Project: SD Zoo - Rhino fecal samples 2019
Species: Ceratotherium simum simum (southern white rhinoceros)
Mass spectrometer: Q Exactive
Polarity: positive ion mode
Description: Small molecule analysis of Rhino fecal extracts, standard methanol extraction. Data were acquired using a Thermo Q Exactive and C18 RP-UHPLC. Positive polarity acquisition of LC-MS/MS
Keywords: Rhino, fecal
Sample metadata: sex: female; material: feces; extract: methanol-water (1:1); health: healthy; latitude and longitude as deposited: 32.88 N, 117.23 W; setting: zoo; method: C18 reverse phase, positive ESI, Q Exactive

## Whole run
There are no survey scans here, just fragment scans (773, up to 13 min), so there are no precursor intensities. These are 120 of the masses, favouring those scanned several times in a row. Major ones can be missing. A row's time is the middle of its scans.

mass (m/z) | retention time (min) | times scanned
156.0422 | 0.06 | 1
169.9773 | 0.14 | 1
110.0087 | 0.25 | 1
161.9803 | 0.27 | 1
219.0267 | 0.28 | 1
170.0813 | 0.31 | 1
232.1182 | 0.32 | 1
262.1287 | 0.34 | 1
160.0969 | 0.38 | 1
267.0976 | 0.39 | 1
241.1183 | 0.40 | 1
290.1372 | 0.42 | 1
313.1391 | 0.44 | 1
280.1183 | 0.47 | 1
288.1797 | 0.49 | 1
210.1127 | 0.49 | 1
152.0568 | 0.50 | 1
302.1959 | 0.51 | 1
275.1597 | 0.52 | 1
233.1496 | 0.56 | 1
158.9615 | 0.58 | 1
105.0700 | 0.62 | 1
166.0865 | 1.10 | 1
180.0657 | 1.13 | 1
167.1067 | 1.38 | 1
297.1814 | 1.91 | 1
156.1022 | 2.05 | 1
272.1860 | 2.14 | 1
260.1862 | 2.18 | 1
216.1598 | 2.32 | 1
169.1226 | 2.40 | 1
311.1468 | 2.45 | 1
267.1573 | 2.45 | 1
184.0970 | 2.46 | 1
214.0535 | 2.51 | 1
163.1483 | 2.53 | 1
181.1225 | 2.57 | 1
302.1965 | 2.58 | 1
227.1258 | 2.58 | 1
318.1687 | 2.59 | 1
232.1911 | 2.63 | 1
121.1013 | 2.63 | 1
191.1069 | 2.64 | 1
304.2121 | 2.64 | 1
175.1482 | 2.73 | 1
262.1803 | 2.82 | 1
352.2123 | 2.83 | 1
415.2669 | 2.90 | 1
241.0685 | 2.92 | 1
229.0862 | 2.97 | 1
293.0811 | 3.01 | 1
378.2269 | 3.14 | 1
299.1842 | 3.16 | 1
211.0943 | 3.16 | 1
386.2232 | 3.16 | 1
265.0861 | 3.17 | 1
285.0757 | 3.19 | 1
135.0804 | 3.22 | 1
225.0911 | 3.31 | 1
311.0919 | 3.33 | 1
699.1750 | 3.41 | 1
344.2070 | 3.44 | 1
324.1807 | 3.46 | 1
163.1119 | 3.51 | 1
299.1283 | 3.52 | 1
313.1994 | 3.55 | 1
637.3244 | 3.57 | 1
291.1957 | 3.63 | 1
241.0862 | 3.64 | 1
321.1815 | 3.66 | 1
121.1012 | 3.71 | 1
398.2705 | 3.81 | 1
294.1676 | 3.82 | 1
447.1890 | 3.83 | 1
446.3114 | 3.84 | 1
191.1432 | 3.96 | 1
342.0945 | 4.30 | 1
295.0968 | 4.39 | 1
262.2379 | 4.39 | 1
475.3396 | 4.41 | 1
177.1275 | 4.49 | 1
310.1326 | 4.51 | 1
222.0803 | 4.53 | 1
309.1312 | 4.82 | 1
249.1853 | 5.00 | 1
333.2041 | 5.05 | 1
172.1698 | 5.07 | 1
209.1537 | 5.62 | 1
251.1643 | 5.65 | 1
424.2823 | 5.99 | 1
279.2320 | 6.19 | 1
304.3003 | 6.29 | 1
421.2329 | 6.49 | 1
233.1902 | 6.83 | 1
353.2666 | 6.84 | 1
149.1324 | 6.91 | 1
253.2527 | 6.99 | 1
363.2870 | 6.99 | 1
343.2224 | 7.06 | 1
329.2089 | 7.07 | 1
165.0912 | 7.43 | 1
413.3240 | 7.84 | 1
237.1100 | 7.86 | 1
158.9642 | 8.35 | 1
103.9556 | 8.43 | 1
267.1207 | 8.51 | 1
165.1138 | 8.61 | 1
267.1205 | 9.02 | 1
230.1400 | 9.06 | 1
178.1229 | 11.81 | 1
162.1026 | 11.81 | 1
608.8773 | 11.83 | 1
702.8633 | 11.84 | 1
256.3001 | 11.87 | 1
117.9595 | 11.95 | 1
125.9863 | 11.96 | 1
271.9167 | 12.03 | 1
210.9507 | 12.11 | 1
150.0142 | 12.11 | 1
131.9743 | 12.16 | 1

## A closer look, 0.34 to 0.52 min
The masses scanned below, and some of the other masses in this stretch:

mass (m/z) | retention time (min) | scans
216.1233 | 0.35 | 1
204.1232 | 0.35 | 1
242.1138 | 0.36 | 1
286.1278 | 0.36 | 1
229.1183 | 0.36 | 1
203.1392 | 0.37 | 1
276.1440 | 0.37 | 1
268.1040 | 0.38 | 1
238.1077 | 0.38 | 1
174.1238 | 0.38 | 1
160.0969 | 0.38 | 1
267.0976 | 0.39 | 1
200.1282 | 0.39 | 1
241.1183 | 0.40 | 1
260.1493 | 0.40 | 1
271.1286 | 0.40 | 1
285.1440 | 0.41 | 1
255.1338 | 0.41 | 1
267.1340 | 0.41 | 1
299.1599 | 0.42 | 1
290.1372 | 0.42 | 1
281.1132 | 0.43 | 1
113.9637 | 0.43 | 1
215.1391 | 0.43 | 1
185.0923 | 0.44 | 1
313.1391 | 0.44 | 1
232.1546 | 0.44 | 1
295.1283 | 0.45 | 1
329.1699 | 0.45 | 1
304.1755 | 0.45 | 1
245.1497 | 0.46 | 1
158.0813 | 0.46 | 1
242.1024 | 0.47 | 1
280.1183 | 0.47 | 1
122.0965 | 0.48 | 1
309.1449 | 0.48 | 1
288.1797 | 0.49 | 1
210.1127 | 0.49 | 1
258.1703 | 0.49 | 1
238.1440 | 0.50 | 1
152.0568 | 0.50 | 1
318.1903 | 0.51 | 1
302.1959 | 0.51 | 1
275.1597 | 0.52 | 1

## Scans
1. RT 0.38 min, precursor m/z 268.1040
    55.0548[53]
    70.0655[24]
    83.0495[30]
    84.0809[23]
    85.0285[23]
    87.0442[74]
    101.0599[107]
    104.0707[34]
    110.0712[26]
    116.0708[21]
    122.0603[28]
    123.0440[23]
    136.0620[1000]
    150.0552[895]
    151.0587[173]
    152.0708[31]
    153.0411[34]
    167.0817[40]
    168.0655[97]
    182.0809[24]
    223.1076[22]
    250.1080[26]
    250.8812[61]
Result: Likely Adenosine, Nc1ncnc2c1ncn2C1OC(CO)C(O)C1O (C10H13N5O4, [M+H]+). Class: Purine nucleosides.
Peaks: 168.0655 = C8H10NO3+ | 167.0817 = C8H11N2O2+ | 150.0552 = C8H8NO2+ | 136.0620 = C5H6N5+ protonated adenine | 101.0599 = C5H9O2+ | 87.0442 = C4H7O2+ | 55.0548 = C4H7+
Candidates for C10H13N5O4 [M+H]+, with the chance of each: Adenosine, Nc1ncnc2c1ncn2C1OC(CO)C(O)C1O 0.74 | something else 0.26

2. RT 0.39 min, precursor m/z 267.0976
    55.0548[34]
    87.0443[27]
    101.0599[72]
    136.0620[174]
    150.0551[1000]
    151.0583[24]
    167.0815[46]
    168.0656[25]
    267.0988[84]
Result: Ranked ion formulas (unconfirmed): C12H15N2O5+ 0.89. The first would be C12H14N2O5 as [M+H]+. Under C12H15N2O5+: peaks explained: 167.0815 C8H11N2O2+, 150.0551 C8H8NO2+, 101.0599 C5H9O2+.

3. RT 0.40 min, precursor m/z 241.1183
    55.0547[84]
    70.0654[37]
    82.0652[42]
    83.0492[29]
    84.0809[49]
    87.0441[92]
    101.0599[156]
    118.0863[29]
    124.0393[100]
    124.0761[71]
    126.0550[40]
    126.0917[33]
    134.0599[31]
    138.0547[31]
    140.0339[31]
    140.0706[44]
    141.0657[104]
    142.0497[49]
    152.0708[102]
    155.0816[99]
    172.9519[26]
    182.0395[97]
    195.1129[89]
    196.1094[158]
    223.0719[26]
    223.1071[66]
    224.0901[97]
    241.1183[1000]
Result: Ion formula C11H17N2O4+; adduct and structure open.
Peaks: 241.1183 = C11H17N2O4+ precursor | 223.1071 = C11H15N2O3+ loss of H2O | 195.1129 = C10H15N2O2+ loss of CH2O2 | 155.0816 = C7H11N2O2+ loss of C4H6O2 | 152.0708 = C8H10NO2+ loss of C3H7NO2 | 142.0497 = C6H8NO3+ loss of C5H9NO | 141.0657 = C6H9N2O2+ | 140.0706 = C7H10NO2+ | 140.0339 = C6H6NO3+ | 138.0547 = C7H8NO2+ | 134.0599 = C8H8NO+ | 126.0917 = C7H12NO+ | 126.0550 = C6H8NO2+ | 124.0761 = C7H10NO+ | 124.0393 = C6H6NO2+ | 118.0863 = C5H12NO2+ | 101.0599 = C5H9O2+ | 87.0441 = C4H7O2+ | 84.0809 = C5H10N+ | 83.0492 = C5H7O+ | 82.0652 = C5H8N+ | 70.0654 = C4H8N+ | 55.0547 = C4H7+

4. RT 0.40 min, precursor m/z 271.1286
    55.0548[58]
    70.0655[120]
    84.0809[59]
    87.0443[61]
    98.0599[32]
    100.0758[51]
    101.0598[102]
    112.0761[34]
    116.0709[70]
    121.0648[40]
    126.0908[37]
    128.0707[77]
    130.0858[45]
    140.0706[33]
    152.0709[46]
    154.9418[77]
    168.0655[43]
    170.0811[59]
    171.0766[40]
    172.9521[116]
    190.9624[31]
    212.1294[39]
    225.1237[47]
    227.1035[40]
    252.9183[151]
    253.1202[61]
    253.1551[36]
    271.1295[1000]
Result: C12H19N2O5+; most likely C12H18N2O5 as [M+H]+. No structure assigned. This scan alone may not settle the call.
Peaks: 271.1295 = C12H19N2O5+ precursor | 227.1035 = C10H15N2O4+ loss of C2H4O | 225.1237 = C11H17N2O3+ loss of CH2O2 | 212.1294 = C11H18NO3+ loss of CHNO2 | 171.0766 = C7H11N2O3+ | 170.0811 = C8H12NO3+ | 168.0655 = C8H10NO3+ | 152.0709 = C8H10NO2+ | 140.0706 = C7H10NO2+ | 130.0858 = C6H12NO2+ | 128.0707 = C6H10NO2+ | 126.0908 = C7H12NO+ | 121.0648 = C8H9O+ | 116.0709 = C5H10NO2+ | 112.0761 = C6H10NO+ | 101.0598 = C5H9O2+ | 100.0758 = C5H10NO+ | 98.0599 = C5H8NO+ | 87.0443 = C4H7O2+ | 84.0809 = C5H10N+ | 70.0655 = C4H8N+ | 55.0548 = C4H7+

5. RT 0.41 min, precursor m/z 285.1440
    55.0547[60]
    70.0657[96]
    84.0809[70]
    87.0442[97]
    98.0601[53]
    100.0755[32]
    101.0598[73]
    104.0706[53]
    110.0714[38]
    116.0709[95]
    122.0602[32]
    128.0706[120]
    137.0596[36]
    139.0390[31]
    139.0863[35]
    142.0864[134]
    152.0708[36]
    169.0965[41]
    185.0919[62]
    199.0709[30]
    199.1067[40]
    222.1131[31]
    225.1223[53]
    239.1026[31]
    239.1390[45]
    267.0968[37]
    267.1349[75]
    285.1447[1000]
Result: Best ion formula, uncertain: C13H21N2O5+. This scan alone may not settle the call.
Peaks: 285.1447 = C13H21N2O5+ precursor | 267.1349 = C13H19N2O4+ loss of H2O | 239.1390 = C12H19N2O3+ loss of CH2O2 | 239.1026 = C11H15N2O4+ loss of C2H6O | 222.1131 = C12H16NO3+ loss of CH5NO2 | 199.0709 = C8H11N2O4+ loss of C5H10O | 185.0919 = C8H13N2O3+ | 169.0965 = C8H13N2O2+ | 152.0708 = C8H10NO2+ | 142.0864 = C7H12NO2+ | 139.0863 = C7H11N2O+ | 139.0390 = C7H7O3+ | 137.0596 = C8H9O2+ | 128.0706 = C6H10NO2+ | 122.0602 = C7H8NO+ | 116.0709 = C5H10NO2+ | 104.0706 = C4H10NO2+ | 101.0598 = C5H9O2+ | 100.0755 = C5H10NO+ | 98.0601 = C5H8NO+ | 87.0442 = C4H7O2+ | 84.0809 = C5H10N+ | 70.0657 = C4H8N+ | 55.0547 = C4H7+

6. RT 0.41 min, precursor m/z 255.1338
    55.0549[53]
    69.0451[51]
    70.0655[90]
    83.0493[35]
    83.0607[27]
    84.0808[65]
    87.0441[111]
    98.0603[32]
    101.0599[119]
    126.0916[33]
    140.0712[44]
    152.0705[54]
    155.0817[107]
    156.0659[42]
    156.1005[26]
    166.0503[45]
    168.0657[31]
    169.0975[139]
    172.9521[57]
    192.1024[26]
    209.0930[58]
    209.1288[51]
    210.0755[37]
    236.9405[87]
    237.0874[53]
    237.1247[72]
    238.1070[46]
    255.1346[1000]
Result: Ion formula C12H19N2O4+; adduct and structure open. This scan alone may not settle the call.
Peaks: 255.1346 = C12H19N2O4+ precursor | 238.1070 = C12H16NO4+ loss of NH3 | 210.0755 = C10H12NO4+ loss of C2H7N | 209.1288 = C11H17N2O2+ loss of CH2O2 | 209.0930 = C10H13N2O3+ loss of C2H6O | 192.1024 = C11H14NO2+ loss of CH5NO2 | 169.0975 = C8H13N2O2+ loss of C4H6O2 | 168.0657 = C8H10NO3+ loss of C4H9NO | 166.0503 = C8H8NO3+ loss of C4H11NO | 156.0659 = C7H10NO3+ loss of C5H9NO | 155.0817 = C7H11N2O2+ | 152.0705 = C8H10NO2+ | 140.0712 = C7H10NO2+ | 126.0916 = C7H12NO+ | 101.0599 = C5H9O2+ | 98.0603 = C5H8NO+ | 87.0441 = C4H7O2+ | 84.0808 = C5H10N+ | 83.0607 = C4H7N2+ | 83.0493 = C5H7O+ | 70.0655 = C4H8N+ | 69.0451 = C3H5N2+ | 55.0549 = C4H7+

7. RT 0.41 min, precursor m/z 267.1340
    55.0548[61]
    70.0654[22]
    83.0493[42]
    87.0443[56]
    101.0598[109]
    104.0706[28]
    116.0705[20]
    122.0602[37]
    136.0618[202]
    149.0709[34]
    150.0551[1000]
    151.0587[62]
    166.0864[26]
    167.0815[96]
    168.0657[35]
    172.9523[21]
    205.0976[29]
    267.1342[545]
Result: Best ion formula, uncertain: C13H19N2O4+. This ion alone may not settle the call.
Peaks: 267.1342 = C13H19N2O4+ precursor | 167.0815 = C8H11N2O2+ | 150.0551 = C8H8NO2+ | 101.0598 = C5H9O2+ | 87.0443 = C4H7O2+ | 83.0493 = C5H7O+ | 55.0548 = C4H7+

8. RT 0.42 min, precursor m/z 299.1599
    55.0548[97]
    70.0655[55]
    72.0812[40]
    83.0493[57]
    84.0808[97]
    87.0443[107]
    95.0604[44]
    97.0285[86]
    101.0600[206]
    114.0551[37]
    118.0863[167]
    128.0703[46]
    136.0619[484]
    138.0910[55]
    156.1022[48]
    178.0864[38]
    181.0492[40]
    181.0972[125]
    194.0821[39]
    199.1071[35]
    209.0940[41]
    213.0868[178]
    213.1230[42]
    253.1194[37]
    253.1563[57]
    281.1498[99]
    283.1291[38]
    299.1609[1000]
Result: Ion formula C14H23N2O5+; adduct and structure open. This scan alone may not settle the call.
Peaks: 299.1609 = C14H23N2O5+ precursor | 283.1291 = C13H19N2O5+ loss of CH4 | 281.1498 = C14H21N2O4+ loss of H2O | 253.1194 = C12H17N2O4+ loss of C2H6O | 213.1230 = C10H17N2O3+ loss of C4H6O2 | 213.0868 = C9H13N2O4+ loss of C5H10O | 199.1071 = C9H15N2O3+ | 194.0821 = C10H12NO3+ | 181.0972 = C9H13N2O2+ | 181.0492 = C9H9O4+ | 178.0864 = C10H12NO2+ | 156.1022 = C8H14NO2+ | 138.0910 = C8H12NO+ | 128.0703 = C6H10NO2+ | 118.0863 = C5H12NO2+ | 114.0551 = C5H8NO2+ | 101.0600 = C5H9O2+ | 97.0285 = C5H5O2+ | 95.0604 = C5H7N2+ | 87.0443 = C4H7O2+ | 84.0808 = C5H10N+ | 83.0493 = C5H7O+ | 72.0812 = C4H10N+ | 70.0655 = C4H8N+ | 55.0548 = C4H7+

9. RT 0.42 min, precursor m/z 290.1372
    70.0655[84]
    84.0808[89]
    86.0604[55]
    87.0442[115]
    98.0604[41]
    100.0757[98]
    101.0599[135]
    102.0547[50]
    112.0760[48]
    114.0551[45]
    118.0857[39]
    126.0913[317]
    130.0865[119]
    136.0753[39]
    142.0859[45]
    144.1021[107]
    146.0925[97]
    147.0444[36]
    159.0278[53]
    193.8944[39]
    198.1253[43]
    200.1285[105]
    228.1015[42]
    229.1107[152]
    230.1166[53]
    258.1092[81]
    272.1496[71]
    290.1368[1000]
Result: Small ions: 146.0925 C5H12N3O2+, 144.1021 C7H14NO2+, 130.0865 C6H12NO2+, 126.0913 C7H12NO+, 114.0551 C5H8NO2+, 112.0760 C6H10NO+, 102.0547 C4H8NO2+, 101.0599 C5H9O2+, 100.0757 C5H10NO+, 98.0604 C5H8NO+, 87.0442 C4H7O2+, 86.0604 C4H8NO+, 84.0808 C5H10N+, 70.0655 C4H8N+.

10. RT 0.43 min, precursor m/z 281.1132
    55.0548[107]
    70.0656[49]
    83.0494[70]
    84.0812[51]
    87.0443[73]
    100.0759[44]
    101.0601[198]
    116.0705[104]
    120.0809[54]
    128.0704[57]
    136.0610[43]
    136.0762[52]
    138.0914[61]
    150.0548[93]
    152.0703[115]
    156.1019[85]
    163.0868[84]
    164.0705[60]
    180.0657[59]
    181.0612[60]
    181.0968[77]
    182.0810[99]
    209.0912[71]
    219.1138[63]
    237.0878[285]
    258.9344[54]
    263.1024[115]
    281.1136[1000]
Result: C13H17N2O5+; most likely C13H16N2O5 as [M+H]+. No structure assigned.
Peaks: 281.1136 = C13H17N2O5+ precursor | 263.1024 = C13H15N2O4+ loss of H2O | 237.0878 = C11H13N2O4+ loss of C2H4O | 219.1138 = C12H15N2O2+ loss of CH2O3 | 182.0810 = C9H12NO3+ loss of C4H5NO2 | 181.0968 = C9H13N2O2+ | 181.0612 = C8H9N2O3+ | 180.0657 = C9H10NO3+ | 164.0705 = C9H10NO2+ | 163.0868 = C9H11N2O+ | 156.1019 = C8H14NO2+ | 152.0703 = C8H10NO2+ | 150.0548 = C8H8NO2+ | 138.0914 = C8H12NO+ | 136.0762 = C8H10NO+ | 136.0610 = C4H10NO4+ | 128.0704 = C6H10NO2+ | 120.0809 = C8H10N+ | 116.0705 = C5H10NO2+ | 101.0601 = C5H9O2+ | 100.0759 = C5H10NO+ | 87.0443 = C4H7O2+ | 84.0812 = C5H10N+ | 83.0494 = C5H7O+ | 70.0656 = C4H8N+ | 55.0548 = C4H7+

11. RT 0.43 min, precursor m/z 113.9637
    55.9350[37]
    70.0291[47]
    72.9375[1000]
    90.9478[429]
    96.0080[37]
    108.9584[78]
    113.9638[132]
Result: Reads as iron adduct ion (FeC2H4NO+).

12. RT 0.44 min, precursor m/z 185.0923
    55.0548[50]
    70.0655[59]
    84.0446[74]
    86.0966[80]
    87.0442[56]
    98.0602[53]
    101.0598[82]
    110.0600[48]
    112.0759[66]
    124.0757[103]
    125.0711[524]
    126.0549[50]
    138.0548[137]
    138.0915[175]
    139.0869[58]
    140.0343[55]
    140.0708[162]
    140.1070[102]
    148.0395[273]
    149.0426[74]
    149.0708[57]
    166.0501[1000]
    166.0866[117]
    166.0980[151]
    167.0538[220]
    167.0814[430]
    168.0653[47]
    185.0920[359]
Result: Ion formula C8H13N2O3+; adduct and structure open.

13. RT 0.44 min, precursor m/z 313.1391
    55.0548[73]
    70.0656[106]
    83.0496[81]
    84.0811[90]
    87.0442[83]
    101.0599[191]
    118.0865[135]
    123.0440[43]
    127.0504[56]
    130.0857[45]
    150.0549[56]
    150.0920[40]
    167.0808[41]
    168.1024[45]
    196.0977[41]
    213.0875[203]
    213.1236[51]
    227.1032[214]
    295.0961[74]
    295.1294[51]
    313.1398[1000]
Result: Best ion formula, uncertain: C14H21N2O6+. This scan alone may not settle the call.
Peaks: 313.1398 = C14H21N2O6+ precursor | 295.1294 = C14H19N2O5+ loss of H2O | 227.1032 = C10H15N2O4+ loss of C4H6O2 | 213.1236 = C10H17N2O3+ | 213.0875 = C9H13N2O4+ | 196.0977 = C10H14NO3+ | 168.1024 = C9H14NO2+ | 167.0808 = C8H11N2O2+ | 150.0920 = C9H12NO+ | 150.0549 = C8H8NO2+ | 130.0857 = C6H12NO2+ | 127.0504 = C5H7N2O2+ | 123.0440 = C7H7O2+ | 118.0865 = C5H12NO2+ | 101.0599 = C5H9O2+ | 87.0442 = C4H7O2+ | 84.0811 = C5H10N+ | 83.0496 = C5H7O+ | 70.0656 = C4H8N+ | 55.0548 = C4H7+
Candidates for C14H20N2O6 [M+H]+, with the chance of each: CC(C)(C)OC(=O)N1CCCC1C(=O)ON1C(=O)CCC1=O 0.10 | something else 0.90

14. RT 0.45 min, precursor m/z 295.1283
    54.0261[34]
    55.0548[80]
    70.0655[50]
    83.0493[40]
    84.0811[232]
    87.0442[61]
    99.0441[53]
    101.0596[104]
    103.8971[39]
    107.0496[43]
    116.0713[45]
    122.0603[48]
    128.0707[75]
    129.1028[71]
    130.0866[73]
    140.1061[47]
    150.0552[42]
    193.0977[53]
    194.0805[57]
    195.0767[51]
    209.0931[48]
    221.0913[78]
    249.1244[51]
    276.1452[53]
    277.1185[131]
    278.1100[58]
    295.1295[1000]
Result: C14H19N2O5+; most likely C14H18N2O5 as [M+H]+. No structure assigned. This scan alone may not settle the call.
Peaks: 295.1295 = C14H19N2O5+ precursor | 277.1185 = C14H17N2O4+ loss of H2O | 249.1244 = C13H17N2O3+ loss of CH2O2 | 209.0931 = C10H13N2O3+ loss of C4H6O2 | 195.0767 = C9H11N2O3+ | 194.0805 = C10H12NO3+ | 193.0977 = C10H13N2O2+ | 150.0552 = C8H8NO2+ | 130.0866 = C6H12NO2+ | 129.1028 = C6H13N2O+ | 128.0707 = C6H10NO2+ | 122.0603 = C7H8NO+ | 116.0713 = C5H10NO2+ | 107.0496 = C7H7O+ | 101.0596 = C5H9O2+ | 99.0441 = C5H7O2+ | 87.0442 = C4H7O2+ | 84.0811 = C5H10N+ | 83.0493 = C5H7O+ | 70.0655 = C4H8N+ | 55.0548 = C4H7+
Candidates for C14H18N2O5 [M+H]+, with the chance of each: NC(Cc1ccc(O)c(O)c1)C(=O)N1CCCC1C(=O)O 0.35 | O=C(O)C(Cc1ccc(O)c(O)c1)NC(=O)C1CCCN1 0.15 | something else 0.50

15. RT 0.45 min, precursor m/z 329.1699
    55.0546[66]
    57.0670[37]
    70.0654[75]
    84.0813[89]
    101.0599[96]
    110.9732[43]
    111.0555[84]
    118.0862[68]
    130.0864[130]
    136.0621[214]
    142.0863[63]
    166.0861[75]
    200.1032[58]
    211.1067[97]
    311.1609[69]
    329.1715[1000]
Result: Best ion formula, uncertain: C15H25N2O6+. This scan alone may not settle the call.
Peaks: 329.1715 = C15H25N2O6+ precursor | 311.1609 = C15H23N2O5+ loss of H2O | 166.0861 = C9H12NO2+ | 142.0863 = C7H12NO2+ | 130.0864 = C6H12NO2+ | 118.0862 = C5H12NO2+ | 111.0555 = C5H7N2O+ | 101.0599 = C5H9O2+ | 84.0813 = C5H10N+ | 70.0654 = C4H8N+ | 55.0546 = C4H7+

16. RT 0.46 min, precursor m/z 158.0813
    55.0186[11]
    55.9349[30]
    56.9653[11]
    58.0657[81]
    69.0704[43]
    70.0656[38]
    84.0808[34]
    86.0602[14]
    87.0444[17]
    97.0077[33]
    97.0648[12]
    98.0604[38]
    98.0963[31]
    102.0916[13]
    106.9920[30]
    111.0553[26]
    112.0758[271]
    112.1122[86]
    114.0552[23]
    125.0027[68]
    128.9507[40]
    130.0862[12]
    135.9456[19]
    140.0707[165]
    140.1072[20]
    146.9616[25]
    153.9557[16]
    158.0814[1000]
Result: C7H12NO3+; most likely C7H11NO3 as [M+H]+. No structure assigned.
Peaks: 158.0814 = C7H12NO3+ precursor | 140.0707 = C7H10NO2+ loss of H2O | 130.0862 = C6H12NO2+ loss of CO | 114.0552 = C5H8NO2+ loss of C2H4O | 112.0758 = C6H10NO+ loss of CH2O2 | 102.0916 = C5H12NO+ loss of C2O2 | 98.0604 = C5H8NO+ loss of C2H4O2 | 97.0648 = C6H9O+ loss of CH3NO2 | 87.0444 = C4H7O2+ loss of C3H5NO | 86.0602 = C4H8NO+ loss of C3H4O2 | 84.0808 = C5H10N+ loss of C2H2O3 | 70.0656 = C4H8N+ loss of C3H4O3 | 69.0704 = C5H9+ loss of C2H3NO3 | 58.0657 = C3H8N+ | 55.0186 = C3H3O+

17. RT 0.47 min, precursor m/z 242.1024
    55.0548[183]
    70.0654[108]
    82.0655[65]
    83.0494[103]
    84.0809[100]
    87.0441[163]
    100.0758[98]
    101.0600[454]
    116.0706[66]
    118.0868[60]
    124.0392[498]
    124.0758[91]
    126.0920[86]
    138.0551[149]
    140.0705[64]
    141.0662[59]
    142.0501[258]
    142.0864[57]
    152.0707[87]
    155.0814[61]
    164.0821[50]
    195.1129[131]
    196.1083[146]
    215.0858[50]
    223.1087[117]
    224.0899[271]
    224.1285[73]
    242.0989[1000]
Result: Small ions: 152.0707 C8H10NO2+, 142.0864 C7H12NO2+, 142.0501 C6H8NO3+, 140.0705 C7H10NO2+, 138.0551 C7H8NO2+, 126.0920 C7H12NO+, 124.0758 C7H10NO+, 124.0392 C6H6NO2+, 118.0868 C5H12NO2+, 116.0706 C5H10NO2+, 101.0600 C5H9O2+, 100.0758 C5H10NO+, 87.0441 C4H7O2+, 84.0809 C5H10N+, 83.0494 C5H7O+, 82.0655 C5H8N+, 70.0654 C4H8N+.

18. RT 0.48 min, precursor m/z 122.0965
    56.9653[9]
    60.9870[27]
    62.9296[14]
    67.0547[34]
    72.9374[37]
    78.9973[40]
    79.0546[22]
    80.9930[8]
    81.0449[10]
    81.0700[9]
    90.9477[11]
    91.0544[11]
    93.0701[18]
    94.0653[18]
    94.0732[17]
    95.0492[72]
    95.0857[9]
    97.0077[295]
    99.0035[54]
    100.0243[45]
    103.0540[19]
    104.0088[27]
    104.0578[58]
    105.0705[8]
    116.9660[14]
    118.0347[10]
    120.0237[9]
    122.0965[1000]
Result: Best ion formula, uncertain: C8H12N+. This scan alone may not settle the call.

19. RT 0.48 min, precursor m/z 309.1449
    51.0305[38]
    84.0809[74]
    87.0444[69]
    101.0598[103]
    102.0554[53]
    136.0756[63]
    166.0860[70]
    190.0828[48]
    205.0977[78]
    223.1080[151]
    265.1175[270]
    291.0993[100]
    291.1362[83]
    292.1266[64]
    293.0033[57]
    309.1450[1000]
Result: Best ion formula, uncertain: C15H21N2O5+. This scan alone may not settle the call.
Peaks: 309.1450 = C15H21N2O5+ precursor | 223.1080 = C11H15N2O3+ loss of C4H6O2 | 205.0977 = C11H13N2O2+ | 166.0860 = C9H12NO2+ | 136.0756 = C8H10NO+ | 102.0554 = C4H8NO2+ | 101.0598 = C5H9O2+ | 87.0444 = C4H7O2+ | 84.0809 = C5H10N+

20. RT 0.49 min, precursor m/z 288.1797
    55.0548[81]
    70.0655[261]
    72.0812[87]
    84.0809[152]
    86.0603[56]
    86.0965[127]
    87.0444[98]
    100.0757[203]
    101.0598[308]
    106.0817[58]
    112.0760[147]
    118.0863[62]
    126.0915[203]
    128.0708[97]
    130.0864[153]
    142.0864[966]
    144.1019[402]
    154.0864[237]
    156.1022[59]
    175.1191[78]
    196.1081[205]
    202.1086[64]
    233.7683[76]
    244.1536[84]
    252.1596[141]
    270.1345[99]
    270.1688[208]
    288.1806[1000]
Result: Best ion formula, uncertain: C14H26NO5+. This scan alone may not settle the call.
Peaks: 288.1806 = C14H26NO5+ precursor | 252.1596 = C14H22NO3+ loss of 2 H2O | 202.1086 = C9H16NO4+ loss of C5H10O | 156.1022 = C8H14NO2+ | 154.0864 = C8H12NO2+ | 144.1019 = C7H14NO2+ | 142.0864 = C7H12NO2+ | 130.0864 = C6H12NO2+ | 128.0708 = C6H10NO2+ | 126.0915 = C7H12NO+ | 118.0863 = C5H12NO2+ | 112.0760 = C6H10NO+ | 101.0598 = C5H9O2+ | 100.0757 = C5H10NO+ | 87.0444 = C4H7O2+ | 86.0965 = C5H12N+ | 86.0603 = C4H8NO+ | 84.0809 = C5H10N+ | 72.0812 = C4H10N+ | 70.0655 = C4H8N+ | 55.0548 = C4H7+

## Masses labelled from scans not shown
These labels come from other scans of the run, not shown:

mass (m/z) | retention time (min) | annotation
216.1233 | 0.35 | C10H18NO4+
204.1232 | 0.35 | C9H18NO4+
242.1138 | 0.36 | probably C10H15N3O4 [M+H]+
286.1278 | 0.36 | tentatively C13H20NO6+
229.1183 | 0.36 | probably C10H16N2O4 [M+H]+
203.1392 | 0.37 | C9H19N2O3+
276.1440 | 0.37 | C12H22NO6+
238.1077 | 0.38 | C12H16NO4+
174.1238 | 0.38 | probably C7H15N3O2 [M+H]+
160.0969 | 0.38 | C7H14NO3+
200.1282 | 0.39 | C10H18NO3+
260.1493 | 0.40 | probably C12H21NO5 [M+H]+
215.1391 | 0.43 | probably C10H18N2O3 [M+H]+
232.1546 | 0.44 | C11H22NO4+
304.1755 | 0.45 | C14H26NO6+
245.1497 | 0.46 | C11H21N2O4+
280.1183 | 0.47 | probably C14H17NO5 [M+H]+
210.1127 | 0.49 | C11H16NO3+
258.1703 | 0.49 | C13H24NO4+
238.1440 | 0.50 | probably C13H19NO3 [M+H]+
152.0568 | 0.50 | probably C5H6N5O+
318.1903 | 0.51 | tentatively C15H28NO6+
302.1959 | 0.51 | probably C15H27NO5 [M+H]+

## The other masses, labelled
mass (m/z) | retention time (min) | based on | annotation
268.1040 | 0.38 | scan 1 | likely Adenosine, C10H13N5O4 [M+H]+
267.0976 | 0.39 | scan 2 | not assigned
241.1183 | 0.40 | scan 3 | C11H17N2O4+
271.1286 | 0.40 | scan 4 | probably C12H18N2O5 [M+H]+
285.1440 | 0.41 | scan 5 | tentatively C13H21N2O5+
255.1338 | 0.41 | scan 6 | probably C12H19N2O4+
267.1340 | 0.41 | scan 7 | tentatively C13H19N2O4+
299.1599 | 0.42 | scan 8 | probably C14H23N2O5+
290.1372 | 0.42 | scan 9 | not assigned
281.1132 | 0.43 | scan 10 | probably C13H16N2O5 [M+H]+
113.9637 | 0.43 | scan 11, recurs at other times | probably an iron adduct ion (perhaps background, or a peak's tail)
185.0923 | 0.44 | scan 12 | probably C8H13N2O3+
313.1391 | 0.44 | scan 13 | tentatively C14H21N2O6+
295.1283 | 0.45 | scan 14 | probably C14H18N2O5 [M+H]+
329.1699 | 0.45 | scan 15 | tentatively C15H25N2O6+
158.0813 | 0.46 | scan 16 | probably C7H11NO3 [M+H]+
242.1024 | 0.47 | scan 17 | not assigned
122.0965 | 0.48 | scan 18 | tentatively C8H12N+
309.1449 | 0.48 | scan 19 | tentatively C15H21N2O5+
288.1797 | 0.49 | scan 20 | tentatively C14H26NO5+
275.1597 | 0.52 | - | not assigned